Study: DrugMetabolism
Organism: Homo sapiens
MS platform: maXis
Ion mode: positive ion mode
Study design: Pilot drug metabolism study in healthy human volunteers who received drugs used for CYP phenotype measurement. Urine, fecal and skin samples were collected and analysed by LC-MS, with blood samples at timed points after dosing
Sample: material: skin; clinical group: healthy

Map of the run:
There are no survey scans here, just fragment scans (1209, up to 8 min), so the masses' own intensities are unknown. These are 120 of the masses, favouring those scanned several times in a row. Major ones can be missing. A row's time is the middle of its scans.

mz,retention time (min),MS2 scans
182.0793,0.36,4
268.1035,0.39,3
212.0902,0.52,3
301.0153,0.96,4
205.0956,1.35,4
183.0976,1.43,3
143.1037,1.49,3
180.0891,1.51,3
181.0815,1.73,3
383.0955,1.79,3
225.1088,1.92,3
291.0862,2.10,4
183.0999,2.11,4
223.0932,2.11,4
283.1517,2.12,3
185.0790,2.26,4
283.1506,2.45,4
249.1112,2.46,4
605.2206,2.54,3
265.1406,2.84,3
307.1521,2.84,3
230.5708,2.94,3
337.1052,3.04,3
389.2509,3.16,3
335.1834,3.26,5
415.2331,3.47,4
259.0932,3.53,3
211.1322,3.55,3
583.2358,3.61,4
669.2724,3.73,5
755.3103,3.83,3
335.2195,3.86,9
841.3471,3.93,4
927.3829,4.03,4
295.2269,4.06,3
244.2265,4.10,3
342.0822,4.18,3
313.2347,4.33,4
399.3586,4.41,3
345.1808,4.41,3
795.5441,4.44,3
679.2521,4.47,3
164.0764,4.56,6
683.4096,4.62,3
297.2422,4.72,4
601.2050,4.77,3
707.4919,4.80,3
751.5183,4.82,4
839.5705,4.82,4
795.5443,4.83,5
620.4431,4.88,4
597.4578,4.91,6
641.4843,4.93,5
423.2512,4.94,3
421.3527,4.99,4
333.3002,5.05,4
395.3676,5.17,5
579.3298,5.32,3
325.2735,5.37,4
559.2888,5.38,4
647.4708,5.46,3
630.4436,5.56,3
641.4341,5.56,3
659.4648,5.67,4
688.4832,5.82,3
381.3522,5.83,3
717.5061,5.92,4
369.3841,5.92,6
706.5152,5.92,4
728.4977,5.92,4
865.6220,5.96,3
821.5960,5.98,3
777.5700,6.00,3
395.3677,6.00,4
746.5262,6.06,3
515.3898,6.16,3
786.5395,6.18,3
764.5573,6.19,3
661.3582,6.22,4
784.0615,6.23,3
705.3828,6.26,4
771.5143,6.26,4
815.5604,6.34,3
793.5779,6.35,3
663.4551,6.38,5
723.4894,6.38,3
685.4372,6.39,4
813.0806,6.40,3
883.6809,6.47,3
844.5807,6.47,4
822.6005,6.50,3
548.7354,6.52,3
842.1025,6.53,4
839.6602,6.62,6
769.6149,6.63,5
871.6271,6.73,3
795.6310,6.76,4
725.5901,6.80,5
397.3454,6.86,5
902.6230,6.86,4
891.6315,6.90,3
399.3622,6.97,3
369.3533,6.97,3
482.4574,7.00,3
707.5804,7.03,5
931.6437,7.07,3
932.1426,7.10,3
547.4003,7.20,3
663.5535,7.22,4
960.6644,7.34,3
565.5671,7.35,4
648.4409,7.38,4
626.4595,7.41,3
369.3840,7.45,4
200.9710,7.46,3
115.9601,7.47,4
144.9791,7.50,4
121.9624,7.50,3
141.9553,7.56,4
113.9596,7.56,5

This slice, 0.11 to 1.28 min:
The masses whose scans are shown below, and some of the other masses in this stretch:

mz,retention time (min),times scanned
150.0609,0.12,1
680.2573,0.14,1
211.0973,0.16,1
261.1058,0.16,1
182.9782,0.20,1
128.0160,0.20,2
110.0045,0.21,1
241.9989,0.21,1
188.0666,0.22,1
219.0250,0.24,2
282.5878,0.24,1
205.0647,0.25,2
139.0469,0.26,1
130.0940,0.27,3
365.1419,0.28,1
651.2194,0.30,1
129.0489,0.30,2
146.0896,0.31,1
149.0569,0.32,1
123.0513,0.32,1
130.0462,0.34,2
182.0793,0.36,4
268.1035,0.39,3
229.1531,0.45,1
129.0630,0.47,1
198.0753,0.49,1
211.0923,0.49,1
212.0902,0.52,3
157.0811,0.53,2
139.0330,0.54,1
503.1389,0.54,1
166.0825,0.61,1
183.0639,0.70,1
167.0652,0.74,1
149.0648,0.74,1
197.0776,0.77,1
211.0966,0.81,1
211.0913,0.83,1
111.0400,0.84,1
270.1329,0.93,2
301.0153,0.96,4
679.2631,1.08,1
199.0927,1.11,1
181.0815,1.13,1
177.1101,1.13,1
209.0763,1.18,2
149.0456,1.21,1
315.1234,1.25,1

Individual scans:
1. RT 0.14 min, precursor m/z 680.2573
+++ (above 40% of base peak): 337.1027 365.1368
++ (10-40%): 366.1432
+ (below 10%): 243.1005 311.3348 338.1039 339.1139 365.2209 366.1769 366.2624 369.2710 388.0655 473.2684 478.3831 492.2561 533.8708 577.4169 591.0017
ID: Candidate ion formulas, none certain: C32H42NO15+ 0.11. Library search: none.

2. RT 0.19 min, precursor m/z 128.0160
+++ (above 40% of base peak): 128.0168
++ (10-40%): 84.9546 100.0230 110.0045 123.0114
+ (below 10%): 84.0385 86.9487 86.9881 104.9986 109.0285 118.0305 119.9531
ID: Likely formula C5H5NOS ([M+H]+, ion C5H6NOS+).

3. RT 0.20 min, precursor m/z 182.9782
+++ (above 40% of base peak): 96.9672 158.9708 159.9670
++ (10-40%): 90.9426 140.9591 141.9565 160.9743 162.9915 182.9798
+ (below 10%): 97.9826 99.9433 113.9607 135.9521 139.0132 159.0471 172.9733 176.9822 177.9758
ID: Reads as inorganic or metal-containing ion.

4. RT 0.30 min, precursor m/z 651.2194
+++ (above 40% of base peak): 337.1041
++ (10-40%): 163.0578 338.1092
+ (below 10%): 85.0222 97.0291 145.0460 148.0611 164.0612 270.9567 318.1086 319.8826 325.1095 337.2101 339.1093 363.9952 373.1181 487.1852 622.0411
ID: The ion is C36H36NaO10+. This scan alone may not settle the call.
Assigned peaks:
- m/z 163.0578 C6H11O5+
- m/z 145.0460 C4H10NaO4+

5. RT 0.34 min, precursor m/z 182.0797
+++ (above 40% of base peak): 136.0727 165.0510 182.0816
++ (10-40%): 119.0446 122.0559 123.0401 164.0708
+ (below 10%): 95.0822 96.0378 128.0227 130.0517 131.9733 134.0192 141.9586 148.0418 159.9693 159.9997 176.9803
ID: The ion is C9H12NO3+. This scan alone may not settle the call.

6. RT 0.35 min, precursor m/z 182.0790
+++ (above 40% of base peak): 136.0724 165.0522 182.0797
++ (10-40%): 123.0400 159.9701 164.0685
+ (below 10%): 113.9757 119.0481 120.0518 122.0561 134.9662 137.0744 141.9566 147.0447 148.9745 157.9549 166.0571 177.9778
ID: Likely Tyrosine, NC(Cc1ccc(O)cc1)C(=O)O (C9H11NO3, [M+H]+). Likely class: Carboxylic acids and derivatives. This scan alone may not settle the call.
Assigned peaks:
- m/z 182.0797 C9H12NO3+ precursor
- m/z 165.0522 C9H9O3+
- m/z 164.0685 C9H10NO2+
- m/z 147.0447 C9H7O2+
- m/z 119.0481 C8H7O+
Structure candidates for C9H11NO3 [M+H]+, most likely first:
- Tyrosine, NC(Cc1ccc(O)cc1)C(=O)O, p=89%
- something else, p=11%

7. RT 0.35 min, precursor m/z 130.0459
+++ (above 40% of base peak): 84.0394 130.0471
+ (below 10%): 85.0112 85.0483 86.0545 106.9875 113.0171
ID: The ion is C3H9NNaO3+. This scan alone may not settle the call.

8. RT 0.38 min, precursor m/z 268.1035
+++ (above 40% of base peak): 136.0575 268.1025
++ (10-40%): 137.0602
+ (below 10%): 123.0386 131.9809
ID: Likely Adenosine, Nc1ncnc2c1ncn2C1OC(CO)C(O)C1O (C10H13N5O4, [M+H]+). Likely class: Purine nucleosides.
Structure candidates for C10H13N5O4 [M+H]+, most likely first:
- Adenosine, Nc1ncnc2c1ncn2C1OC(CO)C(O)C1O, p=88%
- something else, p=12%

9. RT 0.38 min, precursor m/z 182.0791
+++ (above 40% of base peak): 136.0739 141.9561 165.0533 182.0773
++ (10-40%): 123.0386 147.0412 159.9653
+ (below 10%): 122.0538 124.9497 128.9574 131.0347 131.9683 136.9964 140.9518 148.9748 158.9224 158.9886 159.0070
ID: Mass differences fit NH3 to 165.0533, H2O + NH3 to 147.0412, CH2O2 to 136.0739. No formula scored well. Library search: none.

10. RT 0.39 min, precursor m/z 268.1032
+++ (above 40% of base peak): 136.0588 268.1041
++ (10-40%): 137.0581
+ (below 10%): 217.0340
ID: Likely Adenosine, Nc1ncnc2c1ncn2C1OC(CO)C(O)C1O (C10H13N5O4, [M+H]+).
Assigned peaks:
- m/z 268.1041 C10H14N5O4+ precursor
- m/z 136.0588 C4H10NO4+
Structure candidates for C10H13N5O4 [M+H]+, most likely first:
- Adenosine, Nc1ncnc2c1ncn2C1OC(CO)C(O)C1O, p=79%
- something else, p=21%

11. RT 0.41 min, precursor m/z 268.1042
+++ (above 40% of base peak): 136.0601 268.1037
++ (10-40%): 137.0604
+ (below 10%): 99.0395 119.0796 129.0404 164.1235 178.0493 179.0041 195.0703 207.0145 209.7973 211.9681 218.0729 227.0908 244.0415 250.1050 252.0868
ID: Likely formula C10H13N5O4 ([M+H]+, ion C10H14N5O4+). Likely class: Purine nucleosides.
Structure candidates for C10H13N5O4 [M+H]+, most likely first:
- Adenosine, Nc1ncnc2c1ncn2C1OC(CO)C(O)C1O, p=22%
- something else, p=78%

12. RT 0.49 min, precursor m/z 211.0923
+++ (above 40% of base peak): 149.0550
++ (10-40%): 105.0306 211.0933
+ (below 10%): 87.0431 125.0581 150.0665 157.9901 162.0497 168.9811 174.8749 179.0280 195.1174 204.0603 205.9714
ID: Tentative composition C9H16NaO4+.
Assigned peaks:
- m/z 211.0933 C9H16NaO4+ precursor
- m/z 149.0550 C7H10NaO2+
- m/z 105.0306 C5H6NaO+
- m/z 87.0431 C4H7O2+

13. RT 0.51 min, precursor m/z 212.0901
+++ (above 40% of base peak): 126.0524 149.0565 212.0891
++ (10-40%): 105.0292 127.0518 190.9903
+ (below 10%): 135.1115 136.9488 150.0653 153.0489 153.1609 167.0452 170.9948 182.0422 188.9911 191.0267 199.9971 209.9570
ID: Likely formula C10H10O4 ([M+NH4]+, ion C10H14NO4+). Some main peaks are unassigned, so the spectrum may be mixed.

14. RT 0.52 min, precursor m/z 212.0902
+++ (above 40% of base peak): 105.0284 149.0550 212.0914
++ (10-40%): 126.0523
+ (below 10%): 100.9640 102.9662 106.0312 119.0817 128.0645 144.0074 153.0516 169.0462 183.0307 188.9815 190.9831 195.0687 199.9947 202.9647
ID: Likely formula C10H10O4 ([M+NH4]+, ion C10H14NO4+). Some main peaks are unassigned, so the spectrum may be mixed.

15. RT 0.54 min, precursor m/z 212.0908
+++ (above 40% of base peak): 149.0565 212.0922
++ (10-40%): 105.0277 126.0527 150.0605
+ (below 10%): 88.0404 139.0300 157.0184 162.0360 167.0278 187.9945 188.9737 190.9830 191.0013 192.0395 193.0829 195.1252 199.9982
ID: Tentative composition C10H14NO4+.

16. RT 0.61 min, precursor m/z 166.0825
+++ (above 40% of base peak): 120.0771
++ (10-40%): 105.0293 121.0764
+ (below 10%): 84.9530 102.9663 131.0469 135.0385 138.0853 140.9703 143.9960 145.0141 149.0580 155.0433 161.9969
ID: Mass differences fit CH2O2 to 120.0771. Candidate ion formulas, none certain: C4H12N3O4+ 0.62. Top candidate: [M+H]+ of C4H11N3O4. Assuming C4H12N3O4+: assigned product ions: 138.0853 C3H12N3O3+, 120.0771 C3H10N3O2+, 105.0293 C2H5N2O3+. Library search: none.

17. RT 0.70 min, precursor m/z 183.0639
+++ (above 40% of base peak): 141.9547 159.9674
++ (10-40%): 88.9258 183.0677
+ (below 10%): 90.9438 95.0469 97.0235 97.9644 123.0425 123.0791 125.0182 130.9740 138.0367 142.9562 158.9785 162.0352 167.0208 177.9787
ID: Reads as inorganic or metal-containing ion. This scan alone may not settle the call.

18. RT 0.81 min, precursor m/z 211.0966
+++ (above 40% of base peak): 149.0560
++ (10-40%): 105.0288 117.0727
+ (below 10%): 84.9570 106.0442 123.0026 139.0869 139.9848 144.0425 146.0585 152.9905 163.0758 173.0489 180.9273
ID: The ion is C11H15O4+. This scan alone may not settle the call. Some main peaks are unassigned, so the spectrum may be mixed.

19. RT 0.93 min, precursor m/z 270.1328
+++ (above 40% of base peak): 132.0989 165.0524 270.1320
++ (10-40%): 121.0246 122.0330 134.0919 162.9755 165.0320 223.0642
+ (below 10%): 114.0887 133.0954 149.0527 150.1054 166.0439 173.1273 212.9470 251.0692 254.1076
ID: The ion is C13H20NO5+. This scan alone may not settle the call.

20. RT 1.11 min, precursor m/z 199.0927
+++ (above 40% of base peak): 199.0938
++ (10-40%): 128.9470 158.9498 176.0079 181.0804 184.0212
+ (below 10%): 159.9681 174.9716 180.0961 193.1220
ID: The ion is C8H16NaO4+. Another ion of the same compound would help confirm this.

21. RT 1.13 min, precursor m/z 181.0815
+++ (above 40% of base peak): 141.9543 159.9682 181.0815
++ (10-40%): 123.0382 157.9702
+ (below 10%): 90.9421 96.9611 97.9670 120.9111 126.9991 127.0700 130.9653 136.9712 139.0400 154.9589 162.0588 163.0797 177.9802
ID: Tentative composition C8H14NaO3+. Another ion of the same compound would help confirm this. Some main peaks are unassigned, so the spectrum may be mixed.

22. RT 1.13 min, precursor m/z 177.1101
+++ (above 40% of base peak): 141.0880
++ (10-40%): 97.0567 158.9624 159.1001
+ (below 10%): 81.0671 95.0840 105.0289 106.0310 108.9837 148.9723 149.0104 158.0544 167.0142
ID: The ion is C8H17O4+. This scan alone may not settle the call.

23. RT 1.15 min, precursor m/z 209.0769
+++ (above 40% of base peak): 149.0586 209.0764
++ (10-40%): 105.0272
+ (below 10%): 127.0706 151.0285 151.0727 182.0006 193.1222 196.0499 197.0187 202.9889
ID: Tentative composition C9H14NaO4+. This scan alone may not settle the call.

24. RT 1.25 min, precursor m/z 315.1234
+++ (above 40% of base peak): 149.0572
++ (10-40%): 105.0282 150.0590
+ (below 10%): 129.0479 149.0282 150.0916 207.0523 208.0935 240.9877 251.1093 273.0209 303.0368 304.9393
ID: Tentative composition C18H19O5+. This scan alone may not settle the call. Some main peaks are unassigned, so the spectrum may be mixed.

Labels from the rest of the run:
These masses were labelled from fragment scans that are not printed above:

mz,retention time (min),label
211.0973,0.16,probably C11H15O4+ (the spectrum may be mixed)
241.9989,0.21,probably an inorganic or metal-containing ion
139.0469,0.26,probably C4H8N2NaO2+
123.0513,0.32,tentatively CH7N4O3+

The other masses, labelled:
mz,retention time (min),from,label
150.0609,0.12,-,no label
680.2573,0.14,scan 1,no label
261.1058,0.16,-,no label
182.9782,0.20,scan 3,probably an inorganic or metal-containing ion
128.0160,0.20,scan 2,probably C5H5NOS [M+H]+
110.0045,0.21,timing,probably [M+H-H2O]+ of the molecule that gives 128.0160 (C5H5NOS)
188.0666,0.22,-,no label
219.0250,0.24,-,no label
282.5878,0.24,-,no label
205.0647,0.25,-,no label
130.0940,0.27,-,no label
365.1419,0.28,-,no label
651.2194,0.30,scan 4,probably C36H36NaO10+
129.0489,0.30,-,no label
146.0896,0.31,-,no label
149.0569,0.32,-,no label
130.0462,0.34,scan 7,probably C3H9NNaO3+
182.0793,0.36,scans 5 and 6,"likely Tyrosine, C9H11NO3 [M+H]+"
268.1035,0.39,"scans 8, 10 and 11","likely Adenosine, C10H13N5O4 [M+H]+"
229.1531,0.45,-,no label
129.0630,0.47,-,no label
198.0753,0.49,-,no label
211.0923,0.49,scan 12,tentatively C9H16NaO4+
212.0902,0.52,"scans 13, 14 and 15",probably C10H10O4 [M+NH4]+ (the spectrum may be mixed)
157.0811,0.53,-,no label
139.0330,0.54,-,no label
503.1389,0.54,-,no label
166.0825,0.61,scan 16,no label
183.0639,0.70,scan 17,probably an inorganic or metal-containing ion
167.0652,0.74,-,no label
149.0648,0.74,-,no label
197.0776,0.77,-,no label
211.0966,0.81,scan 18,probably C11H15O4+ (the spectrum may be mixed)
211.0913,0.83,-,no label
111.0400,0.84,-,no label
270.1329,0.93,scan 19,probably C13H20NO5+
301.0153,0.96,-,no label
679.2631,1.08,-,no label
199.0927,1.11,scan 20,probably C8H16NaO4+
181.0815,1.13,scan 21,tentatively C8H14NaO3+ (the spectrum may be mixed)
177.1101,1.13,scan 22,probably C8H17O4+
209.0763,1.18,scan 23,tentatively C9H14NaO4+
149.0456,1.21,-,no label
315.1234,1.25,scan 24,tentatively C18H19O5+ (the spectrum may be mixed)

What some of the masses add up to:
- At 0.20 min, 2 masses probably come from one molecule, C5H5NOS: 128.0160 [M+H]+ and 110.0045 [M+H-H2O]+.